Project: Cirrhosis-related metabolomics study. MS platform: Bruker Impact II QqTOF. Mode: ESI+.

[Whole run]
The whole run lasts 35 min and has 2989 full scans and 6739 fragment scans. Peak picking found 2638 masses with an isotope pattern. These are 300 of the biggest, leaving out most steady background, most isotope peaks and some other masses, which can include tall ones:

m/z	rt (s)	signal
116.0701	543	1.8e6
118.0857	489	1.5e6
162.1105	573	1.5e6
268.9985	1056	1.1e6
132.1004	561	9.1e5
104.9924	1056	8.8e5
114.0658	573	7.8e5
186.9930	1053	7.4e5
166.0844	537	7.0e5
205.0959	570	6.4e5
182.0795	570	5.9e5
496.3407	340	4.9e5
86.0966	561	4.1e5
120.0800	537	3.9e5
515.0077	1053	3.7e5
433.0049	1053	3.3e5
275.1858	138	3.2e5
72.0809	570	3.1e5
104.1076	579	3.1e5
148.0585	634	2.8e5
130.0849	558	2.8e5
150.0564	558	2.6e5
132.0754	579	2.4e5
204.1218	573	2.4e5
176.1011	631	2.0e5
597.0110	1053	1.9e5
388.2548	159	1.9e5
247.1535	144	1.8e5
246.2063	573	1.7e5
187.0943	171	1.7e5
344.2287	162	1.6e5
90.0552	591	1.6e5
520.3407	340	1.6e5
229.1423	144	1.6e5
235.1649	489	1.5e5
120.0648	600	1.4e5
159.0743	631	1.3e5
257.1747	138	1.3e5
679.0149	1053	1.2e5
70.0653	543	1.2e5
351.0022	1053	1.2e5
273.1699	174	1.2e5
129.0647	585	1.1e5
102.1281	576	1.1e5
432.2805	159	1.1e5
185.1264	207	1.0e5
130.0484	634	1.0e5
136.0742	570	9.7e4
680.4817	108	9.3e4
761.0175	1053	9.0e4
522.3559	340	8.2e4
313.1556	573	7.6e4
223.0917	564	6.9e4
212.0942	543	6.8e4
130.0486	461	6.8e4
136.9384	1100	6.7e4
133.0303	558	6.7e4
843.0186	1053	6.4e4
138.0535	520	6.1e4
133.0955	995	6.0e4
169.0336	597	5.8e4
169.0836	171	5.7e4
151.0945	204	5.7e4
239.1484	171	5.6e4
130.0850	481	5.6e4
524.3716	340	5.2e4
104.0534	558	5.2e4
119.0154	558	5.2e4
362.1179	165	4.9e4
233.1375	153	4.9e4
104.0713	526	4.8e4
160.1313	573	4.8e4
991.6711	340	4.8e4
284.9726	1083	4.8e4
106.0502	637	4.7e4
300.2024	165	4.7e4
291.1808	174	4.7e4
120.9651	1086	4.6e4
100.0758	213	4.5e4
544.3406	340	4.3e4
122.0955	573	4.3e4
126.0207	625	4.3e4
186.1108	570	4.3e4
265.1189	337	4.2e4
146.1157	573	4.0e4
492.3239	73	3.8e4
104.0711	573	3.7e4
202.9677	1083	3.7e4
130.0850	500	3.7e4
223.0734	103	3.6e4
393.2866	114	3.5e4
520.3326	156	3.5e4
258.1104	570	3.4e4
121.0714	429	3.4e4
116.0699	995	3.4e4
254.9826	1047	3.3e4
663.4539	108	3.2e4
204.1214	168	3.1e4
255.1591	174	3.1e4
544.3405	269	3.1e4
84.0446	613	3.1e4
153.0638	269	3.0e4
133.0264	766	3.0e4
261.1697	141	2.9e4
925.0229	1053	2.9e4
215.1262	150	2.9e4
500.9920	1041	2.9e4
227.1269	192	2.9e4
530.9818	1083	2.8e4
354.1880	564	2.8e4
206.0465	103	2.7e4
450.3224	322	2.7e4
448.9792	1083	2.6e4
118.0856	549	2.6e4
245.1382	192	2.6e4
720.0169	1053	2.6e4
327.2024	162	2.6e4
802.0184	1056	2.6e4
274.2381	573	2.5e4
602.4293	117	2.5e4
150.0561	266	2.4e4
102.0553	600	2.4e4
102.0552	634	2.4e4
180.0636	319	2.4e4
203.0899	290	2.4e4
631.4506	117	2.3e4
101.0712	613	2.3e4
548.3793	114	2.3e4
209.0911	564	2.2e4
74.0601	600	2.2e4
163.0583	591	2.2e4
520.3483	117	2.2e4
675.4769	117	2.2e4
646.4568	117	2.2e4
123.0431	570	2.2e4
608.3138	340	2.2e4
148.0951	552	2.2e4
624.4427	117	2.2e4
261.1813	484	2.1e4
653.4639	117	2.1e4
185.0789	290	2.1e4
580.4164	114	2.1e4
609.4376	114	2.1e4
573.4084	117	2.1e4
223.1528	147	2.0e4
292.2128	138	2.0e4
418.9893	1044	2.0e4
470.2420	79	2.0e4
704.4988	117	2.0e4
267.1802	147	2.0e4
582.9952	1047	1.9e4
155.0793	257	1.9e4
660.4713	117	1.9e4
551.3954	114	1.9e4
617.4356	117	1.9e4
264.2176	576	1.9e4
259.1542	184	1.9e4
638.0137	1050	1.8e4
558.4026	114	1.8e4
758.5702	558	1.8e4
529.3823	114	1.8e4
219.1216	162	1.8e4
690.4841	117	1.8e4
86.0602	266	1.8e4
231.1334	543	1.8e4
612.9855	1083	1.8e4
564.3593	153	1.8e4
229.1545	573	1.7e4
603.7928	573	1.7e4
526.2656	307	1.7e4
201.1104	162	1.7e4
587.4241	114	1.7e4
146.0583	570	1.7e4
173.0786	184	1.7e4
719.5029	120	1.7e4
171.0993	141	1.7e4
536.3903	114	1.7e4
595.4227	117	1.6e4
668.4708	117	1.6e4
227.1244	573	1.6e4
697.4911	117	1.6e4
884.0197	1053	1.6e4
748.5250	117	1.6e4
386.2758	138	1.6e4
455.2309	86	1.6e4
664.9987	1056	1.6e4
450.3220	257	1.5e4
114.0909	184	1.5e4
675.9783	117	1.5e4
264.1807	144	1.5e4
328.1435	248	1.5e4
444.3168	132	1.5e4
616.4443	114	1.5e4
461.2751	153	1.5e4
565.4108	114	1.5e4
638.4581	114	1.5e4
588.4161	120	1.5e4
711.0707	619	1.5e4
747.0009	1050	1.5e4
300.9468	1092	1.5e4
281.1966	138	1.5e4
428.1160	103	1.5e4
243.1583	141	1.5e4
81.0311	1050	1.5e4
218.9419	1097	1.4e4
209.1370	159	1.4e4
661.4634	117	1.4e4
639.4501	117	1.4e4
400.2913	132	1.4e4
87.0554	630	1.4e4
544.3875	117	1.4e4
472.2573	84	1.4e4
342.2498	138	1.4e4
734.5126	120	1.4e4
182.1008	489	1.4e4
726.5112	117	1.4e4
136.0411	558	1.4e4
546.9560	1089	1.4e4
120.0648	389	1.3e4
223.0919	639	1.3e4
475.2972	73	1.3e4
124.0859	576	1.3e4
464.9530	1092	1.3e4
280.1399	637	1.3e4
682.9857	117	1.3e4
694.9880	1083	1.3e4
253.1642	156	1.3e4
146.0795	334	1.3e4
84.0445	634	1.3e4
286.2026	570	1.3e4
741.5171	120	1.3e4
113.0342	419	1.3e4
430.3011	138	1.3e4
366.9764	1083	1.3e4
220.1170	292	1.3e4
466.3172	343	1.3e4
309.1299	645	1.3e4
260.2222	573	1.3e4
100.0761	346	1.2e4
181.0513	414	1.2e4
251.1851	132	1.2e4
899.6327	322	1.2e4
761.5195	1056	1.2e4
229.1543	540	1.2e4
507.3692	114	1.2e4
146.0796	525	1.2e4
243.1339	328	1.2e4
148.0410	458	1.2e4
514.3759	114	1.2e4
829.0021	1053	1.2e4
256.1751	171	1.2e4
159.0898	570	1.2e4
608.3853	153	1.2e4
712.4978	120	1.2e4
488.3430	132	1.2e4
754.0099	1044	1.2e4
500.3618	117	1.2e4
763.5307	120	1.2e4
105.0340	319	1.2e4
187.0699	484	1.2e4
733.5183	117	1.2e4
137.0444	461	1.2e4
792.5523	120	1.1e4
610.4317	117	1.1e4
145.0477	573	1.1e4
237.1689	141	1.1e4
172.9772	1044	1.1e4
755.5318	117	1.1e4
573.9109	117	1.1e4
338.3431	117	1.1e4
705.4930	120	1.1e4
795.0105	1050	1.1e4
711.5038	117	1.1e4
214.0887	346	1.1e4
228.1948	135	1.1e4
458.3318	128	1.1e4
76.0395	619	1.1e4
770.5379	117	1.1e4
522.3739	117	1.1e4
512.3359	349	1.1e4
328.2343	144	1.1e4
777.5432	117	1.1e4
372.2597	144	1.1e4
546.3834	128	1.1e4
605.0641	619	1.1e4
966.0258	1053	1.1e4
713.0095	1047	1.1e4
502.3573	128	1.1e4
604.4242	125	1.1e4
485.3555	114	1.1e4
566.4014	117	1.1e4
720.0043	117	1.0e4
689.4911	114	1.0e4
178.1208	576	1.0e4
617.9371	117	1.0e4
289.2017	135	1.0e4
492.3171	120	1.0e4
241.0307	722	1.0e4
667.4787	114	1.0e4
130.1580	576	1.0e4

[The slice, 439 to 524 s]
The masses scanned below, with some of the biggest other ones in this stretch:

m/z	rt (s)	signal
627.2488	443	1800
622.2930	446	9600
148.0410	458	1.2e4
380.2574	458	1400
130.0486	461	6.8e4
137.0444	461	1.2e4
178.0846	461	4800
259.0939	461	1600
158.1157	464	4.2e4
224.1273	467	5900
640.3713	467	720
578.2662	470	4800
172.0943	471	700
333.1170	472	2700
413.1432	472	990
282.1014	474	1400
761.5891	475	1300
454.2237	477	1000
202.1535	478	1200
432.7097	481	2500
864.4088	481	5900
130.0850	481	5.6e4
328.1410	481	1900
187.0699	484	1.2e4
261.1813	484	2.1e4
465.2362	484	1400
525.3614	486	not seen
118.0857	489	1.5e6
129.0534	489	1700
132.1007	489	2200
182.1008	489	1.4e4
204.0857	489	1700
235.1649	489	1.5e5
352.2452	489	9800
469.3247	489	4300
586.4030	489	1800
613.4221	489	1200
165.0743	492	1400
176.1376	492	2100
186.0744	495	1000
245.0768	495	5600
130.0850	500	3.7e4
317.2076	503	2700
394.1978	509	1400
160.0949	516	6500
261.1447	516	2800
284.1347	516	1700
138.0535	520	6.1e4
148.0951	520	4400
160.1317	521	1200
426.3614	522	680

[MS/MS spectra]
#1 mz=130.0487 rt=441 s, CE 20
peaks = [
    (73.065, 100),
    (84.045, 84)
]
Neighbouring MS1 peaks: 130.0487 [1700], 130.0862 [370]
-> The ion is C5H8NO3+. Some main peaks are unassigned, so the spectrum may be mixed.

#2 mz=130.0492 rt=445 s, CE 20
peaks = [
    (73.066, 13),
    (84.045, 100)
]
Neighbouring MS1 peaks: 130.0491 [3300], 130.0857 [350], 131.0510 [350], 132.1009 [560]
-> Precursor loses CH2O2 to 84.045. The ion is C5H8NO3+. (p = 0.99).
Ranked candidates for C5H7NO3 [M+H]+:
- 4-hydroxy-2,3-dihydro-1H-pyrrole-2-carboxylic acid, O=C(O)C1CC(O)=CN1 0.05
- Pyroglutamic acid, O=C1CCC(C(=O)O)N1 0.05
- 1-formylazetidine-2-carboxylic acid, O=CN1CCC1C(=O)O 0.04
- not listed 0.86

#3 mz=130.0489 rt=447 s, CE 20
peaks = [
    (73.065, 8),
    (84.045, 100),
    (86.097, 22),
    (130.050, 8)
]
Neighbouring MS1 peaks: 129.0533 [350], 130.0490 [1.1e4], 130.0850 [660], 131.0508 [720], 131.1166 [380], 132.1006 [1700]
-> The ion is C5H8NO3+. (p = 1.00)

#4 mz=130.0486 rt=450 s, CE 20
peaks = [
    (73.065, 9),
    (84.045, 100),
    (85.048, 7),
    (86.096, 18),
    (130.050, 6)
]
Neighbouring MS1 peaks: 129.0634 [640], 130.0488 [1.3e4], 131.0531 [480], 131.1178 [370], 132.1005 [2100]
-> Likely formula C5H7NO3 ([M+H]+, ion C5H8NO3+). (p = 0.85).
Ranked candidates for C5H7NO3 [M+H]+:
- Pyroglutamic acid, O=C1CCC(C(=O)O)N1 0.22
- 4-hydroxy-2,3-dihydro-1H-pyrrole-2-carboxylic acid, O=C(O)C1CC(O)=CN1 0.07
- 3,4-dihydro-2H-1,4-oxazine-3-carboxylic acid, O=C(O)C1COC=CN1 0.05
- not listed 0.66

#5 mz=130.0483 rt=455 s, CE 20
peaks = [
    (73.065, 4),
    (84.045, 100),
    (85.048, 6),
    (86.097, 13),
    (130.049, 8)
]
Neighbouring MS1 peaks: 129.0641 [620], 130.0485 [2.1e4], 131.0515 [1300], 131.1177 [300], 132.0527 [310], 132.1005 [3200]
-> Likely formula C5H7NO3 ([M+H]+, ion C5H8NO3+). (p = 0.86).
Ranked candidates for C5H7NO3 [M+H]+:
- Pyroglutamic acid, O=C1CCC(C(=O)O)N1 0.22
- 4-hydroxy-2,3-dihydro-1H-pyrrole-2-carboxylic acid, O=C(O)C1CC(O)=CN1 0.07
- 3,4-dihydro-2H-1,4-oxazine-3-carboxylic acid, O=C(O)C1COC=CN1 0.05
- not listed 0.66

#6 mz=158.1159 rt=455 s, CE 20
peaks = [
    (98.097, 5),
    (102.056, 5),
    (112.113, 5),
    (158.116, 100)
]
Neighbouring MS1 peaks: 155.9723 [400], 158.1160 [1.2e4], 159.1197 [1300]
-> The ion is C8H16NO2+. (p = 0.93)

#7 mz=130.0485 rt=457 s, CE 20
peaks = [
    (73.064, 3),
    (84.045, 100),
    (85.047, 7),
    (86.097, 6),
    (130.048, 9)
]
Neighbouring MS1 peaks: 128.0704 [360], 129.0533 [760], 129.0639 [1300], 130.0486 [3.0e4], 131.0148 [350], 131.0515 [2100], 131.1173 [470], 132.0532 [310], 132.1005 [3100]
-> Likely formula C5H7NO3 ([M+H]+, ion C5H8NO3+). (p = 0.86).
Ranked candidates for C5H7NO3 [M+H]+:
- Pyroglutamic acid, O=C1CCC(C(=O)O)N1 0.22
- 4-hydroxy-2,3-dihydro-1H-pyrrole-2-carboxylic acid, O=C(O)C1CC(O)=CN1 0.07
- 3,4-dihydro-2H-1,4-oxazine-3-carboxylic acid, O=C(O)C1COC=CN1 0.05
- not listed 0.66

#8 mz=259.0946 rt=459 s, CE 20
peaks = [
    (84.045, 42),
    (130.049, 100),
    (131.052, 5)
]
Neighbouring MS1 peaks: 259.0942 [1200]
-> The ion is C10H15N2O6+. This scan alone may not settle the call. (p = 0.97)

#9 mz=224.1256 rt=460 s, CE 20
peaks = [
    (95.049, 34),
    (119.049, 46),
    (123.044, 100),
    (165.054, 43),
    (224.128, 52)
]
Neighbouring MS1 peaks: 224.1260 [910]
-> Precursor loses C3H9N to 165.054. Tentatively tyrosine betaine, C[N+](C)(C)C(Cc1ccc(O)cc1)C(=O)O (C12H18NO3, [M]+). This scan alone may not settle the call. (p = 0.65).
Ranked candidates for C12H18NO3 [M]+:
- tyrosine betaine, C[N+](C)(C)C(Cc1ccc(O)cc1)C(=O)O 0.65
- not listed 0.35

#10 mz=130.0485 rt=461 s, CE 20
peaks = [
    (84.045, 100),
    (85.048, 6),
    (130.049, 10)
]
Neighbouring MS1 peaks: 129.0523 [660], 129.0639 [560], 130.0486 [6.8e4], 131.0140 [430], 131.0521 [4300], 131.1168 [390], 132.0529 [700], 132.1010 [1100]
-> Likely formula C5H7NO3 ([M+H]+, ion C5H8NO3+). (p = 0.86).
Ranked candidates for C5H7NO3 [M+H]+:
- Pyroglutamic acid, O=C1CCC(C(=O)O)N1 0.22
- 4-hydroxy-2,3-dihydro-1H-pyrrole-2-carboxylic acid, O=C(O)C1CC(O)=CN1 0.07
- 3,4-dihydro-2H-1,4-oxazine-3-carboxylic acid, O=C(O)C1COC=CN1 0.05
- not listed 0.66

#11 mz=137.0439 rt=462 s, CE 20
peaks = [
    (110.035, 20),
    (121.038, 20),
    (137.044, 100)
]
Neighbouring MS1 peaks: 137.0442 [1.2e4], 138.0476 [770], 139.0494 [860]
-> The ion is C4H9O5+. Possibly formed in the source.

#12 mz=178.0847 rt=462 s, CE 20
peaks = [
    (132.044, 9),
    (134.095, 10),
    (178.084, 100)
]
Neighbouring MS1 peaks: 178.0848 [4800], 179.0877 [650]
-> Precursor loses CO2 to 134.095, C2H6O to 132.044. Likely formula C10H11NO2 ([M+H]+, ion C10H12NO2+). (p = 0.90)

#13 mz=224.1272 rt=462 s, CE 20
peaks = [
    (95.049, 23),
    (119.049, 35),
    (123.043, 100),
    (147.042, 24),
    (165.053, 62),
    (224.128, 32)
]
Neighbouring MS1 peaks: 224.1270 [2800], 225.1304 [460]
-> Precursor loses C3H9N to 165.053. Likely tyrosine betaine, C[N+](C)(C)C(Cc1ccc(O)cc1)C(=O)O (C12H18NO3, [M]+). (p = 0.71).
Ranked candidates for C12H18NO3 [M]+:
- tyrosine betaine, C[N+](C)(C)C(Cc1ccc(O)cc1)C(=O)O 0.71
- not listed 0.29

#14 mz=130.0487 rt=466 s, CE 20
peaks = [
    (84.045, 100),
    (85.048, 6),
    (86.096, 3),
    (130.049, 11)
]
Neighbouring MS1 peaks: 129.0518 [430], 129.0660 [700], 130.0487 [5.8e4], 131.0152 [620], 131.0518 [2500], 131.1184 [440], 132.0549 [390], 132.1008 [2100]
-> Likely formula C5H7NO3 ([M+H]+, ion C5H8NO3+). (p = 0.86).
Ranked candidates for C5H7NO3 [M+H]+:
- Pyroglutamic acid, O=C1CCC(C(=O)O)N1 0.22
- 4-hydroxy-2,3-dihydro-1H-pyrrole-2-carboxylic acid, O=C(O)C1CC(O)=CN1 0.07
- 3,4-dihydro-2H-1,4-oxazine-3-carboxylic acid, O=C(O)C1COC=CN1 0.05
- not listed 0.66

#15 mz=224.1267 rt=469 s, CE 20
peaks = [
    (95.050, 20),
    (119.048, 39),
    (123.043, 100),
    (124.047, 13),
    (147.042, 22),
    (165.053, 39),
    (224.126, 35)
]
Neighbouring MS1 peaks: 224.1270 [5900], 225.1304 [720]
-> Precursor loses C3H9N to 165.053. Likely tyrosine betaine, C[N+](C)(C)C(Cc1ccc(O)cc1)C(=O)O (C12H18NO3, [M]+). (p = 0.72).
Ranked candidates for C12H18NO3 [M]+:
- tyrosine betaine, C[N+](C)(C)C(Cc1ccc(O)cc1)C(=O)O 0.72
- not listed 0.28

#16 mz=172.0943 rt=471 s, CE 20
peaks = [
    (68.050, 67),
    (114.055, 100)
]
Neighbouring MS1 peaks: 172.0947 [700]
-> Likely formula C8H13NO3 ([M+H]+, ion C8H14NO3+). (p = 0.83).
Ranked candidates for C8H13NO3 [M+H]+:
- CC(=O)CC1CCC(C(=O)O)N1 (in silico) 0.22
- not listed 0.78

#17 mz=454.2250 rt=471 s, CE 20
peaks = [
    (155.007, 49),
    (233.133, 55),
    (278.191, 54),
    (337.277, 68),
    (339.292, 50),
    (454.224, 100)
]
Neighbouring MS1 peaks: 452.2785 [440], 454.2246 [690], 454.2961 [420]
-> Precursor loses C6H8O6 to 278.191. Best ion formula, uncertain: C26H32NO6+. This scan alone may not settle the call.

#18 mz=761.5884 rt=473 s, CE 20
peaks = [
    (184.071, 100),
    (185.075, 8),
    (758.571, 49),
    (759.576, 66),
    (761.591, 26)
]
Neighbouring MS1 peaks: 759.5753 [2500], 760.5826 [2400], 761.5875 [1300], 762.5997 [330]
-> Best ion formula, uncertain: C42H83NO8P+. What was isolated is the M+1 isotope of that ion.

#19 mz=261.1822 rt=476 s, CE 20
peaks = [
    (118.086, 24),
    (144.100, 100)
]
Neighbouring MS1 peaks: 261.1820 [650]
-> The ion is C12H25N2O4+. (p = 0.99)

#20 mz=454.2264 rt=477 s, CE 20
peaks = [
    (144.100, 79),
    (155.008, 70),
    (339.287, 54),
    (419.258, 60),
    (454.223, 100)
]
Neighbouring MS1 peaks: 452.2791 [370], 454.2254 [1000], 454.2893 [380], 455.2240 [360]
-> The ion is C26H32NO6+. This scan alone may not settle the call. Some main peaks are unassigned, so the spectrum may be mixed.

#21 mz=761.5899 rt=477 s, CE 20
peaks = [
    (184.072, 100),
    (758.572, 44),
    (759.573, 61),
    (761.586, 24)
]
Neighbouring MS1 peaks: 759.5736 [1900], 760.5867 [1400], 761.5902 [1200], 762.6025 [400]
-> Best ion formula, uncertain: C42H83NO8P+. What was isolated is the M+1 isotope of that ion.

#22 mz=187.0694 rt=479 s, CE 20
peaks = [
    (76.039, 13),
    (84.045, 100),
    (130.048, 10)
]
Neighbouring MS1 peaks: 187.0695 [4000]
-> The ion is C7H11N2O4+. (p = 0.99). Likely class: Carboxylic acids and derivatives.
Ranked candidates for C7H10N2O4 [M+H]+:
- NCC(=O)N1C(=O)CCC1C(=O)O (in silico) 0.14
- Pyroglutamylglycine, O=C(O)CNC(=O)C1CCC(O)=N1 0.05
- not listed 0.81

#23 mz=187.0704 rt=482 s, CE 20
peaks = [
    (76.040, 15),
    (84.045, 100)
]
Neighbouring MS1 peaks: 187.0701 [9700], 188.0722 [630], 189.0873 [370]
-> The ion is C7H11N2O4+. (p = 1.00).
Ranked candidates:
- NC(CCC(=O)O)C(=O)NCC(=O)O as [M+H-H2O]+ 0.12
- Pyroglutamylglycine, O=C(O)CNC(=O)C1CCC(O)=N1 as [M+H]+ 0.08
- not listed 0.80

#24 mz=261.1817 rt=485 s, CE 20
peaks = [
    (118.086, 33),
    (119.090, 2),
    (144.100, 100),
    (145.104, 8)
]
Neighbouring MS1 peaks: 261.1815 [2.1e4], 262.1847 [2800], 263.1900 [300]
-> The ion is C12H25N2O4+. (p = 0.95)

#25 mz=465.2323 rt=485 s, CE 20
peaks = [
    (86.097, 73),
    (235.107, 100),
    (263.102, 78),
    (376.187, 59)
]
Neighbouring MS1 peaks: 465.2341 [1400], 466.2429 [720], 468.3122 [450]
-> Likely formula C22H32N4O7 ([M+H]+, ion C22H33N4O7+). (p = 0.74).
Ranked candidates for C22H32N4O7 [M+H]+:
- CCC(C)C(NC(=O)C(Cc1ccccc1)NC(=O)C(N)CC(=O)O)C(=O)NC(C)C(=O)O (in silico) 0.09
- CC(C)CC(NC(=O)C(Cc1ccccc1)NC(=O)C(N)CC(=O)O)C(=O)NC(C)C(=O)O (in silico) 0.03
- not listed 0.88

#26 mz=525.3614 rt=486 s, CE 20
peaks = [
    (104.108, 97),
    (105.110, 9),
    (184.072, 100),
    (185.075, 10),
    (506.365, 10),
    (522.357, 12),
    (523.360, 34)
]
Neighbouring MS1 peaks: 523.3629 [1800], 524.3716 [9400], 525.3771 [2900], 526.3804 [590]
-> Best ion formula, uncertain: C25H54N2O7P+. (p = 0.85) Likely class: Glycerophospholipids.

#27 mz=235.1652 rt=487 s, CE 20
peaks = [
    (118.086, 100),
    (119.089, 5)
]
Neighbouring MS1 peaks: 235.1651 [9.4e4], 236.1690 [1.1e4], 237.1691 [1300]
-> The ion is C10H23N2O4+. (p = 0.97)

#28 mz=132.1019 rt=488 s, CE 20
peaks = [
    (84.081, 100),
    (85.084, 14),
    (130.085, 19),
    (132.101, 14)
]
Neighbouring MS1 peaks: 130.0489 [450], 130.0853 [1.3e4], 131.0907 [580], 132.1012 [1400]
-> The ion is C6H14NO2+. (p = 0.94).
Ranked candidates for C6H13NO2 [M+H]+:
- Leucine, CC(C)CC(N)C(=O)O 0.13
- N-Methylvaline, CNC(C(=O)O)C(C)C 0.04
- not listed 0.83

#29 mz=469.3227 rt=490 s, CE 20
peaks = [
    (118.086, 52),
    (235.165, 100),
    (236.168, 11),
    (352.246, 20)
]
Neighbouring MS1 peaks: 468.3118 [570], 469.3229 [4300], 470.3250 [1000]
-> Best ion formula, uncertain: C20H45N4O8+. (p = 0.65)

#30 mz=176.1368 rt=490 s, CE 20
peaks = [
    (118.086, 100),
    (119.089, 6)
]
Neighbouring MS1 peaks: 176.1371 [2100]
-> The ion is C7H18N3O2+. (p = 0.96).
Ranked candidates for C7H17N3O2 [M+H]+:
- 3-[bis(2-hydroxyethyl)amino]propanimidamide, N=C(N)CCN(CCO)CCO 0.12
- not listed 0.88

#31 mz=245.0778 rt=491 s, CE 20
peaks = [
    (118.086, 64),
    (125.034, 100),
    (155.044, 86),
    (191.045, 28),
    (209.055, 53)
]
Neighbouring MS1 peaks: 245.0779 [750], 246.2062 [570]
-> Precursor loses 2 H2O to 209.055, 3 H2O to 191.045. Tentatively Pseudouridine, O=c1[nH]cc(C2OC(CO)C(O)C2O)c(=O)[nH]1 (C9H12N2O6, [M+H]+). (p = 0.57).
Ranked candidates for C9H12N2O6 [M+H]+:
- Pseudouridine, O=c1[nH]cc(C2OC(CO)C(O)C2O)c(=O)[nH]1 0.57
- 5-(3,4,5-trihydroxyoxan-2-yl)-1H-pyrimidine-2,4-dione, O=c1[nH]cc(C2OCC(O)C(O)C2O)c(=O)[nH]1 0.08
- not listed 0.35

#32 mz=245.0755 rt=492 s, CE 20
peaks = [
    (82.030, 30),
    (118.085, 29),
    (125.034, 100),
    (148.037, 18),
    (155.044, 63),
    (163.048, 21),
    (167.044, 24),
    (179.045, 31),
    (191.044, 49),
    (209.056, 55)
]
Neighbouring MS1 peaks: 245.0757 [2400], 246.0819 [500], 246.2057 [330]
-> Precursor loses 2 H2O to 209.056, 3 H2O to 191.044. Likely Pseudouridine, O=c1[nH]cc(C2OC(CO)C(O)C2O)c(=O)[nH]1 (C9H12N2O6, [M+H]+). This scan alone may not settle the call. (p = 0.71).
Ranked candidates for C9H12N2O6 [M+H]+:
- Pseudouridine, O=c1[nH]cc(C2OC(CO)C(O)C2O)c(=O)[nH]1 0.71
- 5-(3,4,5-trihydroxyoxan-2-yl)-1H-pyrimidine-2,4-dione, O=c1[nH]cc(C2OCC(O)C(O)C2O)c(=O)[nH]1 0.06
- O=C1C=NC(C2OC(CO)C(O)C2O)C(=O)N1 0.03
- O=c1[nH]cc(C2(O)CC(O)C(CO)O2)c(=O)[nH]1 0.03
- not listed 0.17

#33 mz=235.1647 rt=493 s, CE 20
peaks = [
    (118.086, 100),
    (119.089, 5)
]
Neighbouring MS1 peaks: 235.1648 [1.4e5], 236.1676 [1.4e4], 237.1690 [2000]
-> The ion is C10H23N2O4+. (p = 0.97)

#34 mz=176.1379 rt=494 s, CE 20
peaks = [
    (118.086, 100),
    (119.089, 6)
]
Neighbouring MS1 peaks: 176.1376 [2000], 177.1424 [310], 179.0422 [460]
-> The ion is C7H18N3O2+. (p = 0.96).
Ranked candidates for C7H17N3O2 [M+H]+:
- 3-[bis(2-hydroxyethyl)amino]propanimidamide, N=C(N)CCN(CCO)CCO 0.12
- not listed 0.88

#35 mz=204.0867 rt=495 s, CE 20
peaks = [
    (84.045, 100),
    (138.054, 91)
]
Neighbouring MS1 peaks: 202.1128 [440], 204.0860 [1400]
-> The ion is C8H14NO5+. This scan alone may not settle the call. (p = 0.90).
Ranked candidates:
- N-acetylglucosamine, CC(=O)NC1C(O)OC(CO)C(O)C1O as [M+H-H2O]+ 0.26
- 2-Acetamidoglucal, CC(=O)NC1=COC(CO)C(O)C1O as [M+H]+ 0.04
- CC(=O)NC1C2OCC(O2)C(O)C1O as [M+H]+ 0.03
- not listed 0.67

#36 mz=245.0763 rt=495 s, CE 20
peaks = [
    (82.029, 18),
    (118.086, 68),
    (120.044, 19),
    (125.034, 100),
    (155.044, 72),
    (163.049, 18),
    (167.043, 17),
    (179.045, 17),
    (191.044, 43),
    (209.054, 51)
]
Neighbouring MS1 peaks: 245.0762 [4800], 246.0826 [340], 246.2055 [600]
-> Precursor loses 2 H2O to 209.054, 3 H2O to 191.044. Tentatively Pseudouridine, O=c1[nH]cc(C2OC(CO)C(O)C2O)c(=O)[nH]1 (C9H12N2O6, [M+H]+). (p = 0.69).
Ranked candidates for C9H12N2O6 [M+H]+:
- Pseudouridine, O=c1[nH]cc(C2OC(CO)C(O)C2O)c(=O)[nH]1 0.69
- 5-(3,4,5-trihydroxyoxan-2-yl)-1H-pyrimidine-2,4-dione, O=c1[nH]cc(C2OCC(O)C(O)C2O)c(=O)[nH]1 0.07
- O=C1C=NC(C2OC(CO)C(O)C2O)C(=O)N1 0.04
- O=c1[nH]cc(C2(O)CC(O)C(CO)O2)c(=O)[nH]1 0.03
- not listed 0.17

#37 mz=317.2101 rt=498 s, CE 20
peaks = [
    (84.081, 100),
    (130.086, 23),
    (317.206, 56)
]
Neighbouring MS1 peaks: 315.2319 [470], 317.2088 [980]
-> Likely formula C15H28N2O5 ([M+H]+, ion C15H29N2O5+). (p = 0.72).
Ranked candidates for C15H28N2O5 [M+H]+:
- 9-[[(5S)-5-amino-5-carboxypentyl]amino]-9-oxononanoic acid, NC(CCCCNC(=O)CCCCCCCC(=O)O)C(=O)O 0.10
- 9-[[(1S)-5-amino-1-carboxypentyl]amino]-9-oxononanoic acid, NCCCCC(NC(=O)CCCCCCCC(=O)O)C(=O)O (in silico) 0.03
- not listed 0.87

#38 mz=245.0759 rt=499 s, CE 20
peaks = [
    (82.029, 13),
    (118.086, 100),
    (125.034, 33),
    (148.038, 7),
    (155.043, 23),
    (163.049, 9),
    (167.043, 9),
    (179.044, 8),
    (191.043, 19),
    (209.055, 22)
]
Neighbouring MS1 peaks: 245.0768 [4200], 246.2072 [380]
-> Precursor loses 2 H2O to 209.055, 3 H2O to 191.043. Likely Pseudouridine, O=c1[nH]cc(C2OC(CO)C(O)C2O)c(=O)[nH]1 (C9H12N2O6, [M+H]+). (p = 0.74).
Ranked candidates for C9H12N2O6 [M+H]+:
- Pseudouridine, O=c1[nH]cc(C2OC(CO)C(O)C2O)c(=O)[nH]1 0.74
- 5-(3,4,5-trihydroxyoxan-2-yl)-1H-pyrimidine-2,4-dione, O=c1[nH]cc(C2OCC(O)C(O)C2O)c(=O)[nH]1 0.07
- O=c1[nH]cc(C2(O)CC(O)C(CO)O2)c(=O)[nH]1 0.07
- O=C1C=NC(C2OC(CO)C(O)C2O)C(=O)N1 0.04
- not listed 0.08

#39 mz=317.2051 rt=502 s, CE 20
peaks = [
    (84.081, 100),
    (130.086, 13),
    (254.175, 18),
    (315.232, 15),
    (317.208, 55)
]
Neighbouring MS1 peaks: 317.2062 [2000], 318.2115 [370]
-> Likely formula C15H28N2O5 ([M+H]+, ion C15H29N2O5+). (p = 0.98). Likely class: Carboxylic acids and derivatives.
Ranked candidates for C15H28N2O5 [M+H]+:
- 9-[[(5S)-5-amino-5-carboxypentyl]amino]-9-oxononanoic acid, NC(CCCCNC(=O)CCCCCCCC(=O)O)C(=O)O 0.34
- 9-[[(1S)-5-amino-1-carboxypentyl]amino]-9-oxononanoic acid, NCCCCC(NC(=O)CCCCCCCC(=O)O)C(=O)O (in silico) 0.13
- not listed 0.53

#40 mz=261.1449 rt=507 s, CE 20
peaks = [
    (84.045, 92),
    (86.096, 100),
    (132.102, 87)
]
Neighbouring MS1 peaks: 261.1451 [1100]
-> Precursor loses C5H7NO3 to 132.102. Likely formula C11H20N2O5 ([M+H]+, ion C11H21N2O5+). (p = 1.00).
Ranked candidates for C11H20N2O5 [M+H]+:
- gamma-Glutamylleucine, CC(C)CC(NC(=O)CCC(N)C(=O)O)C(=O)O 0.19
- gamma-Glu-Ile, CCC(C)C(NC(=O)CCC(N)C(=O)O)C(=O)O 0.11
- Glu-Leu, CC(C)CC(NC(=O)C(N)CCC(=O)O)C(=O)O 0.09
- not listed 0.61

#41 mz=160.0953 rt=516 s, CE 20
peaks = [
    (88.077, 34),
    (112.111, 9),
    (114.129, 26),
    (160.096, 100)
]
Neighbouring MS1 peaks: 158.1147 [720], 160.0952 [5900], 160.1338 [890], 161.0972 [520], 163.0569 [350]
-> The ion is C7H14NO3+. This scan alone may not settle the call.

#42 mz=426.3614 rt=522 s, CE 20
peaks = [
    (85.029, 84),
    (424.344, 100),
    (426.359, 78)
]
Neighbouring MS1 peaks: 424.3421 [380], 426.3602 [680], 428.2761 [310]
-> The ion is C25H48NO4+.

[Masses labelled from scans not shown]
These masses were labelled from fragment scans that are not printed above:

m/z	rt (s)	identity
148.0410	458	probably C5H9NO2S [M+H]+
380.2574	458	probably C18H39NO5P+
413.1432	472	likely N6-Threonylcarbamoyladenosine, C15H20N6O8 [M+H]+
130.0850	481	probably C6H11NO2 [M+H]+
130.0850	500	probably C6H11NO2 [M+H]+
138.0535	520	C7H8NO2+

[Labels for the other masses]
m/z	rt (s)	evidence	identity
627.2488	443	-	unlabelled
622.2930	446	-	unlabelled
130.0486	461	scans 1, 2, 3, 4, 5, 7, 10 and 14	probably C5H7NO3 [M+H]+
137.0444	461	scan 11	probably C4H9O5+
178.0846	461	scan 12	probably C10H11NO2 [M+H]+
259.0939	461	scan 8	probably C10H15N2O6+
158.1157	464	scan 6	C8H16NO2+
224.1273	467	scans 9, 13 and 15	likely tyrosine betaine, C12H18NO3 [M]+
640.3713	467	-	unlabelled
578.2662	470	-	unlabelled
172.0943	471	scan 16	probably C8H13NO3 [M+H]+
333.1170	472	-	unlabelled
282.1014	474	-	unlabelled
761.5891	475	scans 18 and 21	perhaps an isotope peak of C42H83NO8P+
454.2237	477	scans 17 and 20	tentatively C26H32NO6+
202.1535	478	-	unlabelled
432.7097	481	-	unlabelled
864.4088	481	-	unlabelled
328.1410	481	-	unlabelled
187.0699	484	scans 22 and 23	C7H11N2O4+
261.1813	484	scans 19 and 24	C12H25N2O4+
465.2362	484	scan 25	probably C22H32N4O7 [M+H]+
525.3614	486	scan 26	tentatively C25H54N2O7P+ (not in the survey scan, so doubtful)
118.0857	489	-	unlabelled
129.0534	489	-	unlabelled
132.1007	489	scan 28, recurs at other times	C6H14NO2+ (perhaps background, or a peak's tail)
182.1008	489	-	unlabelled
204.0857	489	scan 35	probably C8H14NO5+
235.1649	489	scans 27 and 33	C10H23N2O4+
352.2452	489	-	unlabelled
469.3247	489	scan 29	tentatively C20H45N4O8+
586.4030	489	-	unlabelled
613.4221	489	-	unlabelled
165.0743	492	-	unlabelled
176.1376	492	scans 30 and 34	C7H18N3O2+
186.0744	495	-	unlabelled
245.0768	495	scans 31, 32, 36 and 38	likely Pseudouridine, C9H12N2O6 [M+H]+
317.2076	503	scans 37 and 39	probably C15H28N2O5 [M+H]+
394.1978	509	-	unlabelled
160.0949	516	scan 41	probably C7H14NO3+
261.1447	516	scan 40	probably C11H20N2O5 [M+H]+
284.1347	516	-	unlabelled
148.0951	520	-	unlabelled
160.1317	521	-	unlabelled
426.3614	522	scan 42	probably C25H48NO4+